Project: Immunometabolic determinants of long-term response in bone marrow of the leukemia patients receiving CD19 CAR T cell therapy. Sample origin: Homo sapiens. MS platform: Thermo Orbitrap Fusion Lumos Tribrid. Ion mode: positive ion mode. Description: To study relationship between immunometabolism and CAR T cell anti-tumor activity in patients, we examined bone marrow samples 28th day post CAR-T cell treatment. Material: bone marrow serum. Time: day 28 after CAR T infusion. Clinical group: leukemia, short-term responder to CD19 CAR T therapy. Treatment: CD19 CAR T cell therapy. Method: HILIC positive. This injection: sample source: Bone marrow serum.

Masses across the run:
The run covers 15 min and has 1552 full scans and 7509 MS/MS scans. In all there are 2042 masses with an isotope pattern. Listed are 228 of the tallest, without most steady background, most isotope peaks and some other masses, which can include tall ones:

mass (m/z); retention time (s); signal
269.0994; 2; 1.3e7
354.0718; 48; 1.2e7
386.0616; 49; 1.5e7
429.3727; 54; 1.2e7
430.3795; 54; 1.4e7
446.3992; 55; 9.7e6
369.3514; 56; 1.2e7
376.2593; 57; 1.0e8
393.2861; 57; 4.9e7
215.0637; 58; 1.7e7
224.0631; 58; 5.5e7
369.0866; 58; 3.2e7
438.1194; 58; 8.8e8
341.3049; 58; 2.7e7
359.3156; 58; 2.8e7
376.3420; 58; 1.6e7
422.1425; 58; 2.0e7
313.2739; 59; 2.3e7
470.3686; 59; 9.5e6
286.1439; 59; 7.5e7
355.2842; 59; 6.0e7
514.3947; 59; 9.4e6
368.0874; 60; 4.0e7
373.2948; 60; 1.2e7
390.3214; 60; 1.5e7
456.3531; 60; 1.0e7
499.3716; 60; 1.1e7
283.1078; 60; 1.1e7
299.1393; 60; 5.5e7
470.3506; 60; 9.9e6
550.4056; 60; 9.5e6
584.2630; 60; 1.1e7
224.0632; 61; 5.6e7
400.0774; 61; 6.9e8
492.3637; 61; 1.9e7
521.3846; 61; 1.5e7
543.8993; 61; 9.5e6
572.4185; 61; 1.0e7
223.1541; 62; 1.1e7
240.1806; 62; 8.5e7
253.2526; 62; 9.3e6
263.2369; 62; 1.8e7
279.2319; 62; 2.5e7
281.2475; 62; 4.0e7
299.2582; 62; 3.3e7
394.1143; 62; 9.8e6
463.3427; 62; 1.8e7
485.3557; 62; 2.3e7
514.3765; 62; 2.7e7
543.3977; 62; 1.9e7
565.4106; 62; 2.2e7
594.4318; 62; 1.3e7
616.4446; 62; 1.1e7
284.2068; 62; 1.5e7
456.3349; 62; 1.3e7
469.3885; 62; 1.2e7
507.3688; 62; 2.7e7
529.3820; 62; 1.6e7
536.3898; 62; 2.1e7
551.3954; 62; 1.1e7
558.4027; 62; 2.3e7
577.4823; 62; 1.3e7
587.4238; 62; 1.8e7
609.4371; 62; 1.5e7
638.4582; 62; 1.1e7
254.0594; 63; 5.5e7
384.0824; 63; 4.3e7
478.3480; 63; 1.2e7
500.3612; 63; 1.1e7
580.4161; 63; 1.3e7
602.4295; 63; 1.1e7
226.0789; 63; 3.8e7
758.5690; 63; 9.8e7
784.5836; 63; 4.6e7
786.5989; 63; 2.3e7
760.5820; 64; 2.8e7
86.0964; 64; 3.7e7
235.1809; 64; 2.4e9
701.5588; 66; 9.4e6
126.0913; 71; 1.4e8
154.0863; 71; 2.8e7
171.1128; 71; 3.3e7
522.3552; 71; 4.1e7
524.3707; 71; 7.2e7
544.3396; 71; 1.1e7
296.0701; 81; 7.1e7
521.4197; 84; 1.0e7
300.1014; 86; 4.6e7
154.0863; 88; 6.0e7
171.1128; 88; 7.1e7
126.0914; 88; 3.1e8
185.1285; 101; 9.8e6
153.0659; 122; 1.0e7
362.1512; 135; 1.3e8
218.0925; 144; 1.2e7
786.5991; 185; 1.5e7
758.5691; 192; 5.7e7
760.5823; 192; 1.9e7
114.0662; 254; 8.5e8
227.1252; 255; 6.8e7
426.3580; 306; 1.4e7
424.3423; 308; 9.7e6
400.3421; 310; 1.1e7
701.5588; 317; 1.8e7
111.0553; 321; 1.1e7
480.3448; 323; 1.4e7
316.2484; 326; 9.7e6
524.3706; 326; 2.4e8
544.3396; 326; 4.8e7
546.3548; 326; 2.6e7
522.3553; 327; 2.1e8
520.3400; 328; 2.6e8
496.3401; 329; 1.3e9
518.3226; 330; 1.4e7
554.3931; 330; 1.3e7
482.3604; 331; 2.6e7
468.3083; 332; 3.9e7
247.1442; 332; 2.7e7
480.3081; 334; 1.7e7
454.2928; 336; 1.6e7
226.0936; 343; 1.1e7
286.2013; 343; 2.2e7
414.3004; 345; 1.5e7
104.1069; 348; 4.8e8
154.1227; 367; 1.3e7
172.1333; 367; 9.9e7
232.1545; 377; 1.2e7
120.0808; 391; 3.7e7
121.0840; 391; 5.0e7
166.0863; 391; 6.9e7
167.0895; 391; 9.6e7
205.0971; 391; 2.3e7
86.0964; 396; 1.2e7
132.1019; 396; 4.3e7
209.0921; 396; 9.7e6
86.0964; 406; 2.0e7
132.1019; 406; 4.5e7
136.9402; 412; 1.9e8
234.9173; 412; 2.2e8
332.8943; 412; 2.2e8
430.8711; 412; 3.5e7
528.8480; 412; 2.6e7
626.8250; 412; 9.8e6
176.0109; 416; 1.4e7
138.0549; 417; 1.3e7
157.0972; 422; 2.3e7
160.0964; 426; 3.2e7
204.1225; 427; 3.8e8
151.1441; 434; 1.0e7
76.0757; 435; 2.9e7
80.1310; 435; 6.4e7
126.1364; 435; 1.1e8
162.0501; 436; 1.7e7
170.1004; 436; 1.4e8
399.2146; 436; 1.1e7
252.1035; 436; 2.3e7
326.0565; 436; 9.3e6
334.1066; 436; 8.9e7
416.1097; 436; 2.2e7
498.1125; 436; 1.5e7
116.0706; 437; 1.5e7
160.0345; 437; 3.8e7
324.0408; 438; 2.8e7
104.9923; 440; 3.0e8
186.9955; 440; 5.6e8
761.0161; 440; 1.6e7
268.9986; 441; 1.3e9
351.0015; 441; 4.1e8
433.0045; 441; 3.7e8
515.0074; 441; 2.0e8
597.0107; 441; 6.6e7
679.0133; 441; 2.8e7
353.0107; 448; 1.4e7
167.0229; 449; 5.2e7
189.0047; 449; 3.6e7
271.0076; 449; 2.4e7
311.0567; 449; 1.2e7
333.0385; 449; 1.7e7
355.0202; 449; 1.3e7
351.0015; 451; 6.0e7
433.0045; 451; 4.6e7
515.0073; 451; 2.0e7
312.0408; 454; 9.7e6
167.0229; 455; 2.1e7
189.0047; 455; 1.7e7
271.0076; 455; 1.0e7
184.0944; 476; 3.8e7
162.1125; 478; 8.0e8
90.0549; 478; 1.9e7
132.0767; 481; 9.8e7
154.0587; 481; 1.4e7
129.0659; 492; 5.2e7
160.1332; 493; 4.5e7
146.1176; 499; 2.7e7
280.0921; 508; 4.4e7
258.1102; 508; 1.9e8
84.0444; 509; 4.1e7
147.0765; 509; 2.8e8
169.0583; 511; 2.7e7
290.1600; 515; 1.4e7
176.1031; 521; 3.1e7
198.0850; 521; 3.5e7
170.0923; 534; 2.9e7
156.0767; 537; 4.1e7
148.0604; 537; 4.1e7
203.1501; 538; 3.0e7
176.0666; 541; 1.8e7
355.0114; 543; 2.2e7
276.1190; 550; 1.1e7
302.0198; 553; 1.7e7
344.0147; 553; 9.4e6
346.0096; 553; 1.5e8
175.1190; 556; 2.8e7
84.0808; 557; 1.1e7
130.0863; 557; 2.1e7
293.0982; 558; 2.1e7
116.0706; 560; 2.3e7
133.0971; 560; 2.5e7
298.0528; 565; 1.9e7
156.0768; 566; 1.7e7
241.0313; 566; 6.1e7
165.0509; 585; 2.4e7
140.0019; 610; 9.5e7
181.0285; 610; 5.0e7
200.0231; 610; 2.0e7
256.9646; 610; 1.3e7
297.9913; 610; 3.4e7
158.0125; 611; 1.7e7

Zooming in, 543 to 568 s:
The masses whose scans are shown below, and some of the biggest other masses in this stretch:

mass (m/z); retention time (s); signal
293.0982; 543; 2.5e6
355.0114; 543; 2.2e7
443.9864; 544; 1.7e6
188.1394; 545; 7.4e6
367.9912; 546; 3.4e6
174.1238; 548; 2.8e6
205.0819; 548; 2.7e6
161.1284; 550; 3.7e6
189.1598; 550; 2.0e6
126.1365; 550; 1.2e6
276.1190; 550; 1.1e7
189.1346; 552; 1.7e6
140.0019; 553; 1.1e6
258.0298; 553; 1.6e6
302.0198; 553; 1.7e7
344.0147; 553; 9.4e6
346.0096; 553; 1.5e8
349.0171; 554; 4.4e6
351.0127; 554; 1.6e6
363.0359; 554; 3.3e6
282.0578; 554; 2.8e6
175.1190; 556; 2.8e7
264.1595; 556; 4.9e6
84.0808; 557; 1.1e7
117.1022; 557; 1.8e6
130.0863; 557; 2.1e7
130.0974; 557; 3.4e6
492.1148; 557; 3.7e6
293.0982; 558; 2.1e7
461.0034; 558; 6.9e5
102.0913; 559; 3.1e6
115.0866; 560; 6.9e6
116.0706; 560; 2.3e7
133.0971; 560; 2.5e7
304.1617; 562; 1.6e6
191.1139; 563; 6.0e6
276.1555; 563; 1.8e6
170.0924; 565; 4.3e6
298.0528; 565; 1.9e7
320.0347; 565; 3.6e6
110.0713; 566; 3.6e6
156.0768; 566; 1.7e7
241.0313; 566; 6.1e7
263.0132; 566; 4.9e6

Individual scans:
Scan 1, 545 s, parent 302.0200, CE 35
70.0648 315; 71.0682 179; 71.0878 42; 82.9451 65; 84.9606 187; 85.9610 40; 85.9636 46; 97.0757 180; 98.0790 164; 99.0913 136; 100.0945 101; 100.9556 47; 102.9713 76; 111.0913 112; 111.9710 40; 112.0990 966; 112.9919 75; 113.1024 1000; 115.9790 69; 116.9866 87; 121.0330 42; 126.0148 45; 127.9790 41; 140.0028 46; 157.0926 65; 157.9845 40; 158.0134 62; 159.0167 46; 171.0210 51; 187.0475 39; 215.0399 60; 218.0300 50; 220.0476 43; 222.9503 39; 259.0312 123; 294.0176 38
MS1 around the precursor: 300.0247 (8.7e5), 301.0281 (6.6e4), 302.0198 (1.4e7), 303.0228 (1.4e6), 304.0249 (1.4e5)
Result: Small ions: 99.0913 C5H11N2+, 97.0757 C5H9N2+, 70.0648 C4H8N+. Formula: undetermined. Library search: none.

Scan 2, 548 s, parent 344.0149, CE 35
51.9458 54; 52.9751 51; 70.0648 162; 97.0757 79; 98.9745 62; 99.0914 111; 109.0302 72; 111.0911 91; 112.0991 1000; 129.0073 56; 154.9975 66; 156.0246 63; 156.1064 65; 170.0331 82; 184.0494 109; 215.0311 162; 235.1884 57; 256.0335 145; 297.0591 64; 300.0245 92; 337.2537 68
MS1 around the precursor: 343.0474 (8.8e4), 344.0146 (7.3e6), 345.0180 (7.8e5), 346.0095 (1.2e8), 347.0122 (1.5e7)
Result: Small ions: 111.0911 C6H11N2+, 99.0914 C5H11N2+, 97.0757 C5H9N2+, 70.0648 C4H8N+. Formula: undetermined. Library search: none.

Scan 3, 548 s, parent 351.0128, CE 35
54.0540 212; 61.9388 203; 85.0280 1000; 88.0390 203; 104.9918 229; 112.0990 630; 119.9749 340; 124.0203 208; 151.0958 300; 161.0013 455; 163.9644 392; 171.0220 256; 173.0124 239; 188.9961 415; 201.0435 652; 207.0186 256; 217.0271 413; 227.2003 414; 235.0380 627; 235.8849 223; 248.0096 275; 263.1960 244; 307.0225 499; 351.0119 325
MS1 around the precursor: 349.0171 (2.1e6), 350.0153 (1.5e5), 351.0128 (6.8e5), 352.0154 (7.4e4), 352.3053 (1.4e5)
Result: Precursor loses CO2 to 307.0225. Small ions: 88.0390 C3H6NO2+, 85.0280 C4H5O2+. Formula: undetermined. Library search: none.

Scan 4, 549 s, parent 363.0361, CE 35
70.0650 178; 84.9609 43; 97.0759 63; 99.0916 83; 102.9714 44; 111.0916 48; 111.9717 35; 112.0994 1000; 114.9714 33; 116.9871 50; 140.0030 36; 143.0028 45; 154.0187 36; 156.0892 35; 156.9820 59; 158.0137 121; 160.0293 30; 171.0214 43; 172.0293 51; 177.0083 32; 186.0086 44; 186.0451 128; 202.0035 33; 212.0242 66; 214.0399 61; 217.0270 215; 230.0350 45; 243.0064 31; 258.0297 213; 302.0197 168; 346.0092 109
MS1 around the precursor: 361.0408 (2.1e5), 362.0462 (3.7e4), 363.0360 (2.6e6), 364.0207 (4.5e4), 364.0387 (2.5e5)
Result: Probably not a sample metabolite as such: iron adduct ion, FeC10H17N3O8+.

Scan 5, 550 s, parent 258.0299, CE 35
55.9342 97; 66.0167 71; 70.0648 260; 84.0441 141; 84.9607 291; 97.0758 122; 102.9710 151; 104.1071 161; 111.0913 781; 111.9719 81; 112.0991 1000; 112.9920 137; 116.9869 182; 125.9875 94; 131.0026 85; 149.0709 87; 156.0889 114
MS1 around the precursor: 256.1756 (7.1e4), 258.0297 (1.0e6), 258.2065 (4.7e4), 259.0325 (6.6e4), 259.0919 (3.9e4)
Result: Formula: undetermined. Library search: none.

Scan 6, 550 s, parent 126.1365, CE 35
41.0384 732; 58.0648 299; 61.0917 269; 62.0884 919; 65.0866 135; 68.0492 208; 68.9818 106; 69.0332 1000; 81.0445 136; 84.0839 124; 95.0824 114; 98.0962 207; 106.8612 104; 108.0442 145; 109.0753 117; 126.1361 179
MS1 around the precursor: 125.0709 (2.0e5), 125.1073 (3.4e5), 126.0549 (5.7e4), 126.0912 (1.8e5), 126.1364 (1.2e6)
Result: Formula: undetermined. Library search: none.

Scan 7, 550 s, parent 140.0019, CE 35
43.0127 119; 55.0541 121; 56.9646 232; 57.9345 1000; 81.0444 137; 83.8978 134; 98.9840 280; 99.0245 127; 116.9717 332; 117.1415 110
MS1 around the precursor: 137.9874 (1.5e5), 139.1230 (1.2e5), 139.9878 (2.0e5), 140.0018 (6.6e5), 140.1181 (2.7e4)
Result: Likely inorganic or metal-containing ion.

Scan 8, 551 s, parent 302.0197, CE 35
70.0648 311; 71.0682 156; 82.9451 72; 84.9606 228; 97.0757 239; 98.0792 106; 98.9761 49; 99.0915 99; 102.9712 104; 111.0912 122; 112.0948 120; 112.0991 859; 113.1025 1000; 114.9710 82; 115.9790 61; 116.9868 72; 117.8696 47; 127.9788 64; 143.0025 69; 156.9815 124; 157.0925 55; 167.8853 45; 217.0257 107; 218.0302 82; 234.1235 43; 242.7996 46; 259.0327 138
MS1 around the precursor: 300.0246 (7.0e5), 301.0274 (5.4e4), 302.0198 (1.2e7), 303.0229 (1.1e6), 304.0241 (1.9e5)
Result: Small ions: 99.0915 C5H11N2+, 97.0757 C5H9N2+, 70.0648 C4H8N+. Formula: undetermined. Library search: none.

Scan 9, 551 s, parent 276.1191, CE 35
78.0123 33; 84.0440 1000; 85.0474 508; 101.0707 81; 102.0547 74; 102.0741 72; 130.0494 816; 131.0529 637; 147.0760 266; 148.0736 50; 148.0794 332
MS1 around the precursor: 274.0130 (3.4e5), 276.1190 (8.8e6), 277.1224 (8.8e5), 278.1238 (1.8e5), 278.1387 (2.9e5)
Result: The ion is C10H18N3O6+. Class: Carboxylic acids and derivatives.
Peaks:
  147.0760 C5H11N2O3+ (loss of C5H7NO3)
  130.0494 C5H8NO3+ (loss of C5H10N2O3)
  102.0547 C4H8NO2+ (loss of C6H10N2O4)
  101.0707 C4H9N2O+ (loss of C6H9NO5)
  84.0440 C4H6NO+ (loss of C6H12N2O5)

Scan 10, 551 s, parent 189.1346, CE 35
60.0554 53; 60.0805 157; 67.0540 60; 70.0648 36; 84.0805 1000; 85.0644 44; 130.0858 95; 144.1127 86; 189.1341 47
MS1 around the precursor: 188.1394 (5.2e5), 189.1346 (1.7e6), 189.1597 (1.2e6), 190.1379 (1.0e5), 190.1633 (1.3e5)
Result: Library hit: Homoarginine; C7H16N4O2; [M+H]+; N=C(N)NCCCCC(N)C(=O)O. Compound class: Organic acids and derivatives / Carboxylic acids and derivatives.
Peaks:
  189.1341 C7H17N4O2+ precursor
  144.1127 C6H14N3O+ (loss of CH3NO)
  130.0858 C6H12NO2+ (*CCCCC(N)C(=O)O)
  85.0644 C5H9O+ (loss of C2H8N4O)
  84.0805 C5H10N+ (loss of C2H7N3O2)
  67.0540 C5H7+ (loss of C2H10N4O2)

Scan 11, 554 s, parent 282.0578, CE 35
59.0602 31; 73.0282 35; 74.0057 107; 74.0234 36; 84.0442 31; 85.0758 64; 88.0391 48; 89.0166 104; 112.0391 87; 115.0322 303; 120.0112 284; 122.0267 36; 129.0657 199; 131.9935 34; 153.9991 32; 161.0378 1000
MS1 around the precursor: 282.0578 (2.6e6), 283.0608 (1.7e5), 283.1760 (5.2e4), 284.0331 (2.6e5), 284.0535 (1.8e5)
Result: Ion C8H16N3O4S2+, likely [M+H]+ of C8H15N3O4S2; structure open. Class: Carboxylic acids and derivatives.
Structure candidates for C8H15N3O4S2 [M+H]+, most likely first:
  CC(N)=NC(CSSCC(N)C(=O)O)C(=O)O (in silico): 18%
  NC=CC(N)(CSSCC(N)C(=O)O)C(=O)O: 6%
  something else: 76%
Peaks:
  161.0378 C5H9N2O2S+ (loss of C3H7NO2S)
  129.0657 C5H9N2O2+ (loss of C3H7NO2S2)
  120.0112 C3H6NO2S+ (loss of C5H10N2O2S)
  115.0322 C4H7N2S+ (loss of C4H9NO4S)
  112.0391 C5H6NO2+ (loss of C3H10N2O2S2)
  89.0166 C2H5N2S+ (loss of C6H11NO4S)
  88.0391 C3H6NO2+ (loss of C5H10N2O2S2)
  85.0758 C4H9N2+ (loss of C4H7NO4S2)
  74.0057 C2H4NS+

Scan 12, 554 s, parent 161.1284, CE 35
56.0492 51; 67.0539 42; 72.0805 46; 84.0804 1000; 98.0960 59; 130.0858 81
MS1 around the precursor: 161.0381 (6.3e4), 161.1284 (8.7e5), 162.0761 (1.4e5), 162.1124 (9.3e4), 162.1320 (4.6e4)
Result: C7H16N2O2, seen as [M+H]+. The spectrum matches N-Methyllysine, CNCCCCC(N)C(=O)O (MSI level 2). Compound class: Organic acids and derivatives > Carboxylic acids and derivatives.
Peaks:
  130.0858 C6H12NO2+ (loss of CH5N)
  98.0960 C6H12N+ (loss of CH5NO2)
  84.0804 C5H10N+ (loss of C2H7NO2)
  67.0539 C5H7+
  56.0492 C3H6N+ (loss of C4H11NO2)

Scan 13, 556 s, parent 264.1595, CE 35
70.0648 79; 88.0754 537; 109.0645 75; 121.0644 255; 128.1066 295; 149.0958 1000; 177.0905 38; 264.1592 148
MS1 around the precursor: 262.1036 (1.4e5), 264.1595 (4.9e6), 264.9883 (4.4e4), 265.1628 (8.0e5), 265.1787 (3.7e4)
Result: The ion is C15H22NO3+. Class: Organooxygen compounds.
Peaks:
  264.1592 C15H22NO3+ precursor
  149.0958 C10H13O+ (loss of C5H9NO2)
  128.1066 C7H14NO+ (loss of C8H8O2)
  121.0644 C8H9O+ (loss of C7H13NO2)
  109.0645 C7H9O+ (loss of C8H13NO2)
  88.0754 C4H10NO+ (loss of C11H12O2)
  70.0648 C4H8N+ (loss of C11H14O3)

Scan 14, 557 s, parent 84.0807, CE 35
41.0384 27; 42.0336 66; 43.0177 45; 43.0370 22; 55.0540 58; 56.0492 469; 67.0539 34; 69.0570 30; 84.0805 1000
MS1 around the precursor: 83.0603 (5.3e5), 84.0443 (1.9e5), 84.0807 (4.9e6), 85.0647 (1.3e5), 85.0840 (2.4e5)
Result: The ion is C5H10N+.
Peaks:
  84.0805 C5H10N+ precursor
  67.0539 C5H7+ (loss of NH3)
  56.0492 C3H6N+ (loss of C2H4)
  55.0540 C4H7+ (loss of CH3N)
  42.0336 C2H4N+ (loss of C3H6)
  41.0384 C3H5+ (loss of C2H5N)

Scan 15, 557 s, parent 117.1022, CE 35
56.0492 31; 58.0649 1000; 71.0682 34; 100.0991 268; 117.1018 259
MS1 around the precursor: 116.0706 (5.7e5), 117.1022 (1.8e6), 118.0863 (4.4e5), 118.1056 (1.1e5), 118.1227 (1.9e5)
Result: Ion C5H13N2O+, likely [M+H]+ of C5H12N2O; structure open.
Structure candidates for C5H12N2O [M+H]+, most likely first:
  1-methyl-4-oxidopiperazin-4-ium, CN1CC[NH+]([O-])CC1: 42%
  something else: 58%
Peaks:
  117.1018 C5H13N2O+ precursor
  58.0649 C3H8N+ (loss of C2H5NO)

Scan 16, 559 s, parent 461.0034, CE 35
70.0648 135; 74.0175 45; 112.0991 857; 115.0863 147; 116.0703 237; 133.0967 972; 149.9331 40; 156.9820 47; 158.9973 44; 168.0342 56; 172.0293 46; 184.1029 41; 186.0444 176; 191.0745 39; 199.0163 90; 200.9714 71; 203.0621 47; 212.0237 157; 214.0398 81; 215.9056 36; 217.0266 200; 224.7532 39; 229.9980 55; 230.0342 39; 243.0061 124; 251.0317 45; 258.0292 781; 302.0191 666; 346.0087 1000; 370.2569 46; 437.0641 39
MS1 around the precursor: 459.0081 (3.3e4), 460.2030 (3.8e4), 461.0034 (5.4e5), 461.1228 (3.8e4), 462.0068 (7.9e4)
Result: Small ions: 133.0967 C5H13N2O2+, 116.0703 C5H10NO2+, 115.0863 C5H11N2O+, 70.0648 C4H8N+. Formula: undetermined. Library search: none.

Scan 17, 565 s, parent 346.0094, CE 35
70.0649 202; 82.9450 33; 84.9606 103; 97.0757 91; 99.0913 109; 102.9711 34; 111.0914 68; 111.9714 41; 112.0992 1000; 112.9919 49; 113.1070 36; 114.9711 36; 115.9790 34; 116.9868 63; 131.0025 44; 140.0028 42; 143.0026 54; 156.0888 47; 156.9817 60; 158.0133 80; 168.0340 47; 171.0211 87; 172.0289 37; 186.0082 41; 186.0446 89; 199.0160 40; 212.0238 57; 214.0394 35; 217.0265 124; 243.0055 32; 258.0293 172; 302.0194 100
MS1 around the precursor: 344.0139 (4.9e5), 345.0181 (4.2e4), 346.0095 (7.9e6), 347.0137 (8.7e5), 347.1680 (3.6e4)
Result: Likely metal adduct ion.

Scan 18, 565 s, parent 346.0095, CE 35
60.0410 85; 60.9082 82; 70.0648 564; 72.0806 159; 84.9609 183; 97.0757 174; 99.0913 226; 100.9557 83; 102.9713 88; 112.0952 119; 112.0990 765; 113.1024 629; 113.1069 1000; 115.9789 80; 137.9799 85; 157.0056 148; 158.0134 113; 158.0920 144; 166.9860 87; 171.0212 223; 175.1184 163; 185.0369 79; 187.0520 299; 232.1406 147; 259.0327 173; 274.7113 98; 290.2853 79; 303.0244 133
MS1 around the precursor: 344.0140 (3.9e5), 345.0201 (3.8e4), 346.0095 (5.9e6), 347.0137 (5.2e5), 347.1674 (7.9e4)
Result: Likely metal adduct ion. This scan alone may not settle the call.

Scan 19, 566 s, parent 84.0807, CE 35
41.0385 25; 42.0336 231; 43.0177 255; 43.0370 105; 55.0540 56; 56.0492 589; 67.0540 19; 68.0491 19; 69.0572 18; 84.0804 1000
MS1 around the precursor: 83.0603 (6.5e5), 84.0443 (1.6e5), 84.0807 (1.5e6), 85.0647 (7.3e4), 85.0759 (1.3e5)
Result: Ion formula probably C5H10N+.
Peaks:
  84.0804 C5H10N+ precursor
  56.0492 C3H6N+ (loss of C2H4)
  55.0540 C4H7+ (loss of CH3N)
  42.0336 C2H4N+ (loss of C3H6)
  41.0385 C3H5+ (loss of C2H5N)

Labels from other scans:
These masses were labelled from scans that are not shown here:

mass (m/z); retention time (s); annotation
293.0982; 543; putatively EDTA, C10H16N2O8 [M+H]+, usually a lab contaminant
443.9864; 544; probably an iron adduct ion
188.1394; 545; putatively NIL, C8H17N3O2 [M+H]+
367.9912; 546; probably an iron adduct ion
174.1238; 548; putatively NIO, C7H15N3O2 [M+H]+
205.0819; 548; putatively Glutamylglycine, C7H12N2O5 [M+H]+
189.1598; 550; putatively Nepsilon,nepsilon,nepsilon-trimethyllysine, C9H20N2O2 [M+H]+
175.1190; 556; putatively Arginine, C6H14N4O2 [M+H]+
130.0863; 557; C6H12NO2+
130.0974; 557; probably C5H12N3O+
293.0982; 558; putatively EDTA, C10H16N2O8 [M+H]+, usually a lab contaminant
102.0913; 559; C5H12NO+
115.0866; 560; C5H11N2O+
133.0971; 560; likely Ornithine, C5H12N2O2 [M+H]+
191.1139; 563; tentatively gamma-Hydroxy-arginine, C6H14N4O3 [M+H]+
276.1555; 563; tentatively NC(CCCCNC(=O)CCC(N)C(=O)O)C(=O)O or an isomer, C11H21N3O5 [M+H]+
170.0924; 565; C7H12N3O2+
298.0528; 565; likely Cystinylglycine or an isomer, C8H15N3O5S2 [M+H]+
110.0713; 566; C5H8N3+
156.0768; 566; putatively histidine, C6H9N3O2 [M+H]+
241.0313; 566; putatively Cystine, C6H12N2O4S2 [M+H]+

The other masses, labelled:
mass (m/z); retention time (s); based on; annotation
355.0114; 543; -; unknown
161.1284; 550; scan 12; putatively N-Methyllysine, C7H16N2O2 [M+H]+
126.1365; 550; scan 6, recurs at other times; unknown (perhaps background, or a peak's tail)
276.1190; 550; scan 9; C10H18N3O6+
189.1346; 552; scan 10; putatively Homoarginine, C7H16N4O2 [M+H]+
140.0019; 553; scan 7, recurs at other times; probably an inorganic or metal-containing ion (perhaps background, or a peak's tail)
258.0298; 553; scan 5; unknown
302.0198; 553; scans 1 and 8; unknown
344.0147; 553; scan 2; unknown
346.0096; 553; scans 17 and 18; probably a metal adduct ion
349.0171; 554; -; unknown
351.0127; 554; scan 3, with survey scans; probably an isotope peak of 349.0171
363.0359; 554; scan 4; probably an iron adduct ion
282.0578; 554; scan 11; probably C8H15N3O4S2 [M+H]+
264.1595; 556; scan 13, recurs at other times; C15H22NO3+ (perhaps background, or a peak's tail)
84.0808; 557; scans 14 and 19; C5H10N+
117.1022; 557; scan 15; probably C5H12N2O [M+H]+
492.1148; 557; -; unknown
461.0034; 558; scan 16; unknown
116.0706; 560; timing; probably [M+H-NH3]+ of the molecule that gives 133.0971 (likely Ornithine)
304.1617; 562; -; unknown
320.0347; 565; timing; probably [M+Na]+ of the molecule that gives 298.0528 (likely Cystinylglycine or an isomer)
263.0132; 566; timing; probably [M+Na]+ of the molecule that gives 241.0313 (putatively Cystine)

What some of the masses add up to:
- At 560 s, 2 masses probably come from one molecule, likely Ornithine (C5H12N2O2): 133.0971 [M+H]+ and 116.0706 [M+H-NH3]+.
- At 565 s, 2 masses probably come from one molecule, likely Cystinylglycine or an isomer (C8H15N3O5S2): 298.0528 [M+H]+ and 320.0347 [M+Na]+.
- At 566 s, 2 masses probably come from one molecule, putatively Cystine (C6H12N2O4S2): 241.0313 [M+H]+ and 263.0132 [M+Na]+.